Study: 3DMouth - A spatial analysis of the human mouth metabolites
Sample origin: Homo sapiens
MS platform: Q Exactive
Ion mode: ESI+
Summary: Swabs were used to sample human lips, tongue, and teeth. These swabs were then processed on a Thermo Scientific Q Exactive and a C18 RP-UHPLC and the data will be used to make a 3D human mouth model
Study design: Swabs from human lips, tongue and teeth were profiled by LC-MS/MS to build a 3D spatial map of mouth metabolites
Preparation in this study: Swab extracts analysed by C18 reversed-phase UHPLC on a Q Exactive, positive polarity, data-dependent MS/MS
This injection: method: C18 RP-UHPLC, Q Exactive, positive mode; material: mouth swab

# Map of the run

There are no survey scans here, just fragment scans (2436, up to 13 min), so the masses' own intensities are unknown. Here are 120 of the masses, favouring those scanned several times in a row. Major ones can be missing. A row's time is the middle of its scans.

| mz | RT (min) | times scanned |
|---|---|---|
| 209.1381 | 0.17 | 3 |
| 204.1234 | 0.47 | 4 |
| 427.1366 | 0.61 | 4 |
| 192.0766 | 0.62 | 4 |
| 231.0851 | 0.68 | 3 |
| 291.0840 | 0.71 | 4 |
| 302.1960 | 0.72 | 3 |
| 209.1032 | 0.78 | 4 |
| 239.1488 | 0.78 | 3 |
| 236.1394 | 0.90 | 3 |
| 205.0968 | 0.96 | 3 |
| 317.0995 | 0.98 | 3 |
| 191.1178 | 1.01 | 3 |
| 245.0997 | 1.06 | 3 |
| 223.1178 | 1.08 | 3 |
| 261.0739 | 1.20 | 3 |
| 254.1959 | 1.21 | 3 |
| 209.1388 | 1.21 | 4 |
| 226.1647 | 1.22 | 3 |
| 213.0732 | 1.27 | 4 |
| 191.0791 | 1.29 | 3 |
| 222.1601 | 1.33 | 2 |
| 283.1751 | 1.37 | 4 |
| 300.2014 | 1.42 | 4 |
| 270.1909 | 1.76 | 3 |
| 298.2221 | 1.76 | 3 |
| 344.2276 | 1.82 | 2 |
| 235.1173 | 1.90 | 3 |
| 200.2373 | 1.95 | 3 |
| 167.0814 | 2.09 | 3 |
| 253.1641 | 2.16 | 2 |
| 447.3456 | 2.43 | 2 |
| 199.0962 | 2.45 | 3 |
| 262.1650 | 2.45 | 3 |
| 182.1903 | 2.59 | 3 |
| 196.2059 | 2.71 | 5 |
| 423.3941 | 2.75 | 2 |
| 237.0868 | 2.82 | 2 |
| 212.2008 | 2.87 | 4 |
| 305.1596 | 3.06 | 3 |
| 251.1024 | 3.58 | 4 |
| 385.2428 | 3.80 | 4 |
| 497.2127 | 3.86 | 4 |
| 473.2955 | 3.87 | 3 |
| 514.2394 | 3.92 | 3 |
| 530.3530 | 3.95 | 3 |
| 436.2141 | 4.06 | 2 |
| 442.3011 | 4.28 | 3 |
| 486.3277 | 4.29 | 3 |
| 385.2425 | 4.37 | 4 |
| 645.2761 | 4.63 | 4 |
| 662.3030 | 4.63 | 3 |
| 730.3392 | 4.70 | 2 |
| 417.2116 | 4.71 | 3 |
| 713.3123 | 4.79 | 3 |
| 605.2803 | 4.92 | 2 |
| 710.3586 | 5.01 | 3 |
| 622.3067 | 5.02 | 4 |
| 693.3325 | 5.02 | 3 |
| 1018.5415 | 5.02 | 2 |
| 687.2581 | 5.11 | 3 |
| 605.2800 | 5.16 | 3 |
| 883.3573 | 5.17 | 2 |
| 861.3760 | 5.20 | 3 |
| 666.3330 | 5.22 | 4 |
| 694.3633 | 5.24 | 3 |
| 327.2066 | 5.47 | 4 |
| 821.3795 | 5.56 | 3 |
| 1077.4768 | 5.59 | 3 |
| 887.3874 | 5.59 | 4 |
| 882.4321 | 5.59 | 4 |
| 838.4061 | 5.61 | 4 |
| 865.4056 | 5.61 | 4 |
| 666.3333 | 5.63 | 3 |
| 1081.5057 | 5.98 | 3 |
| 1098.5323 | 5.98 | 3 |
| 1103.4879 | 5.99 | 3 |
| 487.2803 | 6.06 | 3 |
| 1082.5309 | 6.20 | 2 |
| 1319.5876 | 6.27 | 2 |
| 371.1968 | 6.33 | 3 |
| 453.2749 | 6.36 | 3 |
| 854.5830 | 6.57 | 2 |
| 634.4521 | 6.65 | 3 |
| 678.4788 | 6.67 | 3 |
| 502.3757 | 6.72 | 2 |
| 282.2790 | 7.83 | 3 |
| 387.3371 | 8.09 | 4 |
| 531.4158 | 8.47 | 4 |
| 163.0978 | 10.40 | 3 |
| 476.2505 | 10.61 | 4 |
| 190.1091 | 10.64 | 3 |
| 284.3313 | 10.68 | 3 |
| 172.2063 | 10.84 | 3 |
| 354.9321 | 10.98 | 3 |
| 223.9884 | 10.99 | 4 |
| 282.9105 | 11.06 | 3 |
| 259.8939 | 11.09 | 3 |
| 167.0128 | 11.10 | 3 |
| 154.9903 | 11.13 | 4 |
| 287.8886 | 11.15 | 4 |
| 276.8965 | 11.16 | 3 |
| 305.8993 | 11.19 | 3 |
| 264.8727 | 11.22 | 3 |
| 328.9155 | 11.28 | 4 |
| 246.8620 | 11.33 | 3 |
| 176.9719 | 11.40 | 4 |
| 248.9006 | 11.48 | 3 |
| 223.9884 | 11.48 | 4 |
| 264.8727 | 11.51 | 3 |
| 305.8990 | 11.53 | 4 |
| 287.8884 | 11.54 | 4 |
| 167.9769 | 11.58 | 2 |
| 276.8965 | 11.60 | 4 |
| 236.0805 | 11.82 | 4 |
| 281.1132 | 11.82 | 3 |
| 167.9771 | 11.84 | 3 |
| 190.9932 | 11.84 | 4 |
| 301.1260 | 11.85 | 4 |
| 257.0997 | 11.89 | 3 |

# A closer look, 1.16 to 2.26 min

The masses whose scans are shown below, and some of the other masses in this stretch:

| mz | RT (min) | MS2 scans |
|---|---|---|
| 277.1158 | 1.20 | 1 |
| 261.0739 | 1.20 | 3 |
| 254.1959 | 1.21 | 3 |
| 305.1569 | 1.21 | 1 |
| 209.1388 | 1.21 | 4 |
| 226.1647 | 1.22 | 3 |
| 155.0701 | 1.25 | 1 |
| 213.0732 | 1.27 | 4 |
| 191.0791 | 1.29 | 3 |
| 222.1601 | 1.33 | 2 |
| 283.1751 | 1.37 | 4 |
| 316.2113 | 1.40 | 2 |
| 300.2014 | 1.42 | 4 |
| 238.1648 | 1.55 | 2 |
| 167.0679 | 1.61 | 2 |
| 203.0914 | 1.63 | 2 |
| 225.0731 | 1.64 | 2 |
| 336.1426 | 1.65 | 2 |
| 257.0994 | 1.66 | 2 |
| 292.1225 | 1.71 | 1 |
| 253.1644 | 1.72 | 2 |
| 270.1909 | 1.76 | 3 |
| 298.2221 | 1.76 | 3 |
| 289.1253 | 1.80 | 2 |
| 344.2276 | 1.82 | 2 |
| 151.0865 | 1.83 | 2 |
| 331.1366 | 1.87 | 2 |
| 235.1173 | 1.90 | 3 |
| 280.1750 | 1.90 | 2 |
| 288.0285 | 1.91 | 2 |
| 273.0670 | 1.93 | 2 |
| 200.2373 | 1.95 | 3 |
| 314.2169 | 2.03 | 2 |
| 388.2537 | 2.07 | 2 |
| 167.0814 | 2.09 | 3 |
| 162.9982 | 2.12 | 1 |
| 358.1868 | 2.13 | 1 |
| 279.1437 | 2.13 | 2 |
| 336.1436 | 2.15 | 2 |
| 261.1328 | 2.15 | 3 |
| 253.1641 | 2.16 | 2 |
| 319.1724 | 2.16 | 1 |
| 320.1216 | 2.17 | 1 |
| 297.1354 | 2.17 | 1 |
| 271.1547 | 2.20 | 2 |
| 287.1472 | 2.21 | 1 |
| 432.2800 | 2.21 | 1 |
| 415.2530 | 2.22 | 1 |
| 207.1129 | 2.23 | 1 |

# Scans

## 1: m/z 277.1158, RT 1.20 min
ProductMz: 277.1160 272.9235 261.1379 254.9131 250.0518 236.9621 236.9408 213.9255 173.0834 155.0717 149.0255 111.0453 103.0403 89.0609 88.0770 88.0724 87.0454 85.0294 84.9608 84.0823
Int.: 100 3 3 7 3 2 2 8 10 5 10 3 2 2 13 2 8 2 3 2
The ion is C12H18N2NaO4+. This ion alone may not settle the call.

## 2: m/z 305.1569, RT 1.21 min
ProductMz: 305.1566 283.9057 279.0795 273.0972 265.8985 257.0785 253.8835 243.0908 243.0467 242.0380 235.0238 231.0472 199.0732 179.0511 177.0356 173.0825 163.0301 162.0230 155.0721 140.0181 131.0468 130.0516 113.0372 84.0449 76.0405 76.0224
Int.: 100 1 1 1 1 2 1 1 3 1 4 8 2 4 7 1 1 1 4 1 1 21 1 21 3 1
Tentative composition C12H26NaO7+. A better scan would help confirm this.

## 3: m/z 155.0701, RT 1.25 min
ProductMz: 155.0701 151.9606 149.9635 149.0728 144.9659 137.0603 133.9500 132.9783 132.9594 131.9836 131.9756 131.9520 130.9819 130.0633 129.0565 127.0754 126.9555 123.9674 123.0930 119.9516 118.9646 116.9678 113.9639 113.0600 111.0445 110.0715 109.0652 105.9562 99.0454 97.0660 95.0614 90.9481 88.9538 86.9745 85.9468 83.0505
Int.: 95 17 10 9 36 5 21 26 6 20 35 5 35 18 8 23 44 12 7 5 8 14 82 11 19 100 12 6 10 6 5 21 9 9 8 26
Tentative composition C8H11O3+. A better scan would help confirm this. Much of the strong signal is not assigned to this ion.

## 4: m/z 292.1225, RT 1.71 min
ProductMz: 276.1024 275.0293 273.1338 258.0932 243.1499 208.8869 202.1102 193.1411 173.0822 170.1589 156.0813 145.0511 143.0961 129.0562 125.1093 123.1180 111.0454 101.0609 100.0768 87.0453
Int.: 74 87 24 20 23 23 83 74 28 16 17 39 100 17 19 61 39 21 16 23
Fragments with one fitting formula: 156.0813 C11H10N+, 123.1180 C9H15+, 111.0454 C6H7O2+, 101.0609 C5H9O2+, 100.0768 C5H10NO+, 87.0453 C4H7O2+. No confident formula. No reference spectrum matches.

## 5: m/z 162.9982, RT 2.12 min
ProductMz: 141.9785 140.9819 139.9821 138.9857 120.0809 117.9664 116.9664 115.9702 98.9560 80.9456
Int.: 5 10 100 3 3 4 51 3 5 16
Reads as inorganic or metal-containing ion. Estimated probability 0.80.

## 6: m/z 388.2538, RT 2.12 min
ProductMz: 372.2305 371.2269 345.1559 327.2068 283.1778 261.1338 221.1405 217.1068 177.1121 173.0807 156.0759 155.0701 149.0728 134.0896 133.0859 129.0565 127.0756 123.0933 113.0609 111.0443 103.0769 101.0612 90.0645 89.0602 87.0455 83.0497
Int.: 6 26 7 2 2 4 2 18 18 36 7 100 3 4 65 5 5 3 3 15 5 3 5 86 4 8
[M+NH4]+ of C16H34O9; best candidate, uncertain: Octaethylene glycol, OCCOCCOCCOCCOCCOCCOCCOCCO. Estimated probability 0.54. Likely class: Organooxygen compounds.
Candidates for C16H34O9 [M+NH4]+, with the chance of each: 0.54 Octaethylene glycol, OCCOCCOCCOCCOCCOCCOCCOCCO | 0.46 other
Peaks: m/z 83.0497 C5H7O+ | m/z 87.0455 C4H7O2+ | m/z 89.0602 C4H9O2+ | m/z 111.0443 C6H7O2+ | m/z 127.0756 C7H11O2+ | m/z 173.0807 C8H13O4+ | m/z 177.1121 C8H17O4+ | m/z 371.2269 C16H35O9+ (NH3 lost)

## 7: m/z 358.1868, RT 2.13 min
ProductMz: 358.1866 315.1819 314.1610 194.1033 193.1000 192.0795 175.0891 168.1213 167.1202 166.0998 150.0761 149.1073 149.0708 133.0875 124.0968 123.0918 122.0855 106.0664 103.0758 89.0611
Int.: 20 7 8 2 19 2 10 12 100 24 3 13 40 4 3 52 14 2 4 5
Ion C18H24N5O3+, likely [M+H]+ of C18H23N5O3; structure open.

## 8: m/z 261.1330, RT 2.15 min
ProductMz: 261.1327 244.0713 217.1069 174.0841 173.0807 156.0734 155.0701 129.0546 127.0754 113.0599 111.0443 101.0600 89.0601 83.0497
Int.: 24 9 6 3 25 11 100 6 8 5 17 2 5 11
Likely magnesium adduct ion: MgC12H19N3O2+. Estimated probability 0.65.

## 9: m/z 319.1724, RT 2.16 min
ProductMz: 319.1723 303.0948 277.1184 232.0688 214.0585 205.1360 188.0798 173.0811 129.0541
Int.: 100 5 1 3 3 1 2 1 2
Tentative composition C13H28NaO7+. This ion alone may not settle the call.

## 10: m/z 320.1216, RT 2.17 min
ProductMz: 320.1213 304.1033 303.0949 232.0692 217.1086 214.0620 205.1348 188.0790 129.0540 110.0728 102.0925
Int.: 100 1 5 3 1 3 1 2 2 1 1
Ion C13H19N3NaO5+, likely [M+Na]+ of C13H19N3O5; structure open. Estimated probability 0.87.
Peaks: m/z 102.0925 C5H12NO+ | m/z 129.0540 C6H9O3+ | m/z 188.0790 C8H11N3NaO+ | m/z 205.1348 C12H17N2O+ | m/z 214.0620 C11H8N3O2+ | m/z 217.1086 C10H17O5+ | m/z 232.0692 C9H11N3NaO3+ (C4H8O2 lost) | m/z 303.0949 C13H16N2NaO5+ (NH3 lost) | m/z 304.1033 C13H17N2NaO5+• | m/z 320.1213 precursor

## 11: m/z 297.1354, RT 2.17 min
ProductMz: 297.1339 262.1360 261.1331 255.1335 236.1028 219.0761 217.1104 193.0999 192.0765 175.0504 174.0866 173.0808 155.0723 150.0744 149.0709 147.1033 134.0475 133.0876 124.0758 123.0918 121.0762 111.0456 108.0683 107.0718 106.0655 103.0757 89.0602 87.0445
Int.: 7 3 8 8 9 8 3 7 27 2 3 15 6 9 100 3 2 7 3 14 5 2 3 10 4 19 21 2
Tentative composition C16H17N4O2+. This ion alone may not settle the call. Estimated probability 0.60.
Peaks: m/z 103.0757 C5H11O2+ | m/z 121.0762 C7H9N2+ | m/z 123.0918 C7H11N2+ | m/z 149.0709 C8H9N2O+ | m/z 192.0765 C9H10N3O2+ | m/z 297.1339 precursor

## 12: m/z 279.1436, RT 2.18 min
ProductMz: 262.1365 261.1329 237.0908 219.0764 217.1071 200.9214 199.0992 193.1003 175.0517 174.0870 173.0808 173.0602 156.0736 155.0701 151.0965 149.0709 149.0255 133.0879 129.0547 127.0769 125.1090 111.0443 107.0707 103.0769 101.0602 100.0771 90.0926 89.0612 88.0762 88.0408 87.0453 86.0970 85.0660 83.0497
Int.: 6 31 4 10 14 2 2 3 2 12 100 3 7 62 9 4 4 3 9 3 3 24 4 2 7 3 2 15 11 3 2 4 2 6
[M+H]+ of C12H22O7; a weak lead is O=C(CCCCC(=O)OCCOCCO)OCCO or something close to it. Estimated probability 0.52.
Candidates for C12H22O7 [M+H]+, with the chance of each: 0.27 O=C(CCCCC(=O)OCCOCCO)OCCO | 0.03 6-[2-[2-(2-hydroxyethoxy)ethoxy]ethoxy]-6-oxohexanoic acid, O=C(O)CCCCC(=O)OCCOCCOCCO | 0.70 other
Peaks: m/z 83.0497 C5H7O+ | m/z 89.0612 C4H9O2+ | m/z 101.0602 C5H9O2+ | m/z 111.0443 C6H7O2+ | m/z 129.0547 C6H9O3+ | m/z 151.0965 C6H15O4+ | m/z 173.0808 C8H13O4+ | m/z 217.1071 C10H17O5+ (C2H6O2 lost) | m/z 261.1329 C12H21O6+ (H2O lost)

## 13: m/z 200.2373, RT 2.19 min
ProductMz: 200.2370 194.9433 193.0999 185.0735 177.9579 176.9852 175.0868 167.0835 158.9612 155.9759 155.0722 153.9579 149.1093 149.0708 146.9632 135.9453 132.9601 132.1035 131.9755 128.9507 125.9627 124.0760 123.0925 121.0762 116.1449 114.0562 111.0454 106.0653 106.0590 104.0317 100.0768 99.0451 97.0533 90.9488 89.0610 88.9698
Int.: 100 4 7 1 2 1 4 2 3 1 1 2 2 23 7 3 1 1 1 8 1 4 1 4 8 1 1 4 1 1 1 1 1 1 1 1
Tentative composition C13H30N+. A better scan would help confirm this.

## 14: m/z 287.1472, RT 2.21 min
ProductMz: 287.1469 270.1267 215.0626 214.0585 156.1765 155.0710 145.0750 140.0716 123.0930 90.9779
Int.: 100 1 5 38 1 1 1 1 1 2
Tentative composition C13H20N4NaO2+. This ion alone may not settle the call. Estimated probability 0.76.
Peaks: m/z 214.0585 C9H9N3NaO2+ (C4H11N lost) | m/z 287.1469 precursor

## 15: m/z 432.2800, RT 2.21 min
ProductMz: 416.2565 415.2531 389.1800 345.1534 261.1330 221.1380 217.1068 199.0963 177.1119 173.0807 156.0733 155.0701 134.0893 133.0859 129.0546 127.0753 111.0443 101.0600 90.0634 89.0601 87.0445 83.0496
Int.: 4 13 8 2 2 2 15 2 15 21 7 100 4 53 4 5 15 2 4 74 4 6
[M+NH4]+ of C18H38O10; best candidate, uncertain: Nonaethylene glycol, OCCOCCOCCOCCOCCOCCOCCOCCOCCO. Estimated probability 0.59. Likely class: Organooxygen compounds.
Candidates for C18H38O10 [M+NH4]+, with the chance of each: 0.59 Nonaethylene glycol, OCCOCCOCCOCCOCCOCCOCCOCCOCCO | 0.41 other
Peaks: m/z 83.0496 C5H7O+ | m/z 87.0445 C4H7O2+ | m/z 89.0601 C4H9O2+ | m/z 111.0443 C6H7O2+ | m/z 127.0753 C7H11O2+ | m/z 129.0546 C6H9O3+ | m/z 173.0807 C8H13O4+ | m/z 177.1119 C8H17O4+ | m/z 217.1068 C10H17O5+ | m/z 415.2531 C18H39O10+ (NH3 lost)

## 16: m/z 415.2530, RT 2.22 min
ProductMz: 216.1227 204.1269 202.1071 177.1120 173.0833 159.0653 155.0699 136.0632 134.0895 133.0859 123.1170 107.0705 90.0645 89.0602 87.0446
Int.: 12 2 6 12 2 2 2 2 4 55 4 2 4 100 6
Appears at about the same time as scan 15, and the two masses fit one molecule, C18H38O10, as [M+NH4]+ there and [M+H]+ here. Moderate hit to Nonaethylene glycol, C(COCCOCCO)OCCOCCOCCOCCOCCOCCO; C18H38O10 as [M+H]+. The formula is firmer than the structure.
Peaks: m/z 87.0446 C4H7O2+ | m/z 89.0602 C4H9O2+ | m/z 107.0705 C4H11O3+ | m/z 177.1120 C8H17O4+

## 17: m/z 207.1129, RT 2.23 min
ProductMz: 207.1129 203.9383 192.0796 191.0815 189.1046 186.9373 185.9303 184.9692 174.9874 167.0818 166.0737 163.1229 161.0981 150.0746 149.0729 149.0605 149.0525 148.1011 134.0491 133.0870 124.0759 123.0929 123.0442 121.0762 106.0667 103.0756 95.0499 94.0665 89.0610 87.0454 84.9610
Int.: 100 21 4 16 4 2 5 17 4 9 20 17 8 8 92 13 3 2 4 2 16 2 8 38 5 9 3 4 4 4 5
Ion C11H15N2O2+, likely [M+H]+ of C11H14N2O2; structure open.

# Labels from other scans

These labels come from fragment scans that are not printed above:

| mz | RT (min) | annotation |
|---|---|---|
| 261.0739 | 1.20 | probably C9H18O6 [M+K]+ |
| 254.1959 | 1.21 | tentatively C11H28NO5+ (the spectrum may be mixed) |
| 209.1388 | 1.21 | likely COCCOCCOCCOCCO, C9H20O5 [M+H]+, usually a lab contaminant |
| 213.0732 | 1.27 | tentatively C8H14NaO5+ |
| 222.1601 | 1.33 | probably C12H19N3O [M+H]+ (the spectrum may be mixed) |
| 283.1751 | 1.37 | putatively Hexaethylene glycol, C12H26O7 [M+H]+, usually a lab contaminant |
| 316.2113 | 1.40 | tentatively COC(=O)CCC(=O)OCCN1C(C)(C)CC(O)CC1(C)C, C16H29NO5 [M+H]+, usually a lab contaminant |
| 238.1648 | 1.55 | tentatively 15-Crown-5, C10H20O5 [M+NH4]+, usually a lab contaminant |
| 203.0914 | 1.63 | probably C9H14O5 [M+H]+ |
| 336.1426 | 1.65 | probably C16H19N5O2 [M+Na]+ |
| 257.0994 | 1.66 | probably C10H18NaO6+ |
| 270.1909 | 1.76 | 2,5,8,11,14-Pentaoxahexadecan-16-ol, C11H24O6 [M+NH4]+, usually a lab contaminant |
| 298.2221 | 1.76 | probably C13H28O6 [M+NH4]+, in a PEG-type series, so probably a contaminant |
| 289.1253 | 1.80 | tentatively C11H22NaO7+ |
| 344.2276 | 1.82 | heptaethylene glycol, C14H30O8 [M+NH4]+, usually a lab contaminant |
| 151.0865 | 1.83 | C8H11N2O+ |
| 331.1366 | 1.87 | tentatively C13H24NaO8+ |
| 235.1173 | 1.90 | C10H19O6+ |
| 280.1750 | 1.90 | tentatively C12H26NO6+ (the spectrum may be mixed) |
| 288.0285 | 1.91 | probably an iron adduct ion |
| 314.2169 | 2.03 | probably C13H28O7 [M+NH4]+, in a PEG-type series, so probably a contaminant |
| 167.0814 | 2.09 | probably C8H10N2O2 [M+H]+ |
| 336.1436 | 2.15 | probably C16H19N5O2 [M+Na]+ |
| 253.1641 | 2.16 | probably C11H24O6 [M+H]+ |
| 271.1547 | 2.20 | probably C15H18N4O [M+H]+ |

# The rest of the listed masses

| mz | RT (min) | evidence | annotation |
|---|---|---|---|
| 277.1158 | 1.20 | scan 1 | probably C12H18N2NaO4+ |
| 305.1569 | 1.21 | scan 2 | tentatively C12H26NaO7+ |
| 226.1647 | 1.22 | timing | probably [M+NH4]+ of the molecule that gives 209.1388 (likely COCCOCCOCCOCCO), usually a lab contaminant |
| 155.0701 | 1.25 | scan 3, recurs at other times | tentatively C8H11O3+ (the spectrum may be mixed) (perhaps background, or a peak's tail) |
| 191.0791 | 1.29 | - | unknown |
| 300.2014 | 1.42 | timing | probably [M+NH4]+ of the molecule that gives 283.1751 (putatively Hexaethylene glycol), usually a lab contaminant |
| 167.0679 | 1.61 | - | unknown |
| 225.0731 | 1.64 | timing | probably [M+Na]+ of the molecule that gives 203.0914 (C9H14O5) |
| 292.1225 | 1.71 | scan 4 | unknown |
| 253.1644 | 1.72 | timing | probably [M+H]+ of the molecule that gives 270.1909 (2,5,8,11,14-Pentaoxahexadecan-16-ol), usually a lab contaminant |
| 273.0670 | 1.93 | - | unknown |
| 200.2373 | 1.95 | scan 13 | tentatively C13H30N+ |
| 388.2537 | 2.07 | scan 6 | tentatively Octaethylene glycol, C16H34O9 [M+NH4]+, usually a lab contaminant |
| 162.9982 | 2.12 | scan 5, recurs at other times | probably an inorganic or metal-containing ion (perhaps background, or a peak's tail) |
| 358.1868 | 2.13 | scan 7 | probably C18H23N5O3 [M+H]+ |
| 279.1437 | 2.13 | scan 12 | tentatively O=C(CCCCC(=O)OCCOCCO)OCCO or an isomer, C12H22O7 [M+H]+, usually a lab contaminant |
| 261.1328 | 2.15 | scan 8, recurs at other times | probably a magnesium adduct ion (perhaps background, or a peak's tail) |
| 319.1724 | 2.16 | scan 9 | tentatively C13H28NaO7+ |
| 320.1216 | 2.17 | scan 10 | probably C13H19N3O5 [M+Na]+ |
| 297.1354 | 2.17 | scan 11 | tentatively C16H17N4O2+ |
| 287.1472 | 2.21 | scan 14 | tentatively C13H20N4NaO2+ |
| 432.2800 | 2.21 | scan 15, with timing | probably [M+NH4]+ of the molecule that gives 415.2530 (tentatively Nonaethylene glycol or an isomer), usually a lab contaminant |
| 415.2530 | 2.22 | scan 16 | tentatively Nonaethylene glycol or an isomer, C18H38O10 [M+H]+, usually a lab contaminant |
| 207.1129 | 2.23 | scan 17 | probably C11H14N2O2 [M+H]+ |

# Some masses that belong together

- At 1.21 min, 2 masses probably come from one molecule, likely COCCOCCOCCOCCO (C9H20O5), usually a lab contaminant: 209.1388 [M+H]+ and 226.1647 [M+NH4]+.
- At 1.37 min, 2 masses probably come from one molecule, putatively Hexaethylene glycol (C12H26O7), usually a lab contaminant: 283.1751 [M+H]+ and 300.2014 [M+NH4]+.
- At 1.63 min, 2 masses probably come from one molecule, C9H14O5: 203.0914 [M+H]+ and 225.0731 [M+Na]+.
- At 1.76 min, 2 masses probably come from one molecule, 2,5,8,11,14-Pentaoxahexadecan-16-ol (C11H24O6), usually a lab contaminant: 270.1909 [M+NH4]+ and 253.1644 [M+H]+.
- At 2.22 min, 2 masses probably come from one molecule, tentatively Nonaethylene glycol or an isomer (C18H38O10), usually a lab contaminant: 415.2530 [M+H]+ and 432.2800 [M+NH4]+.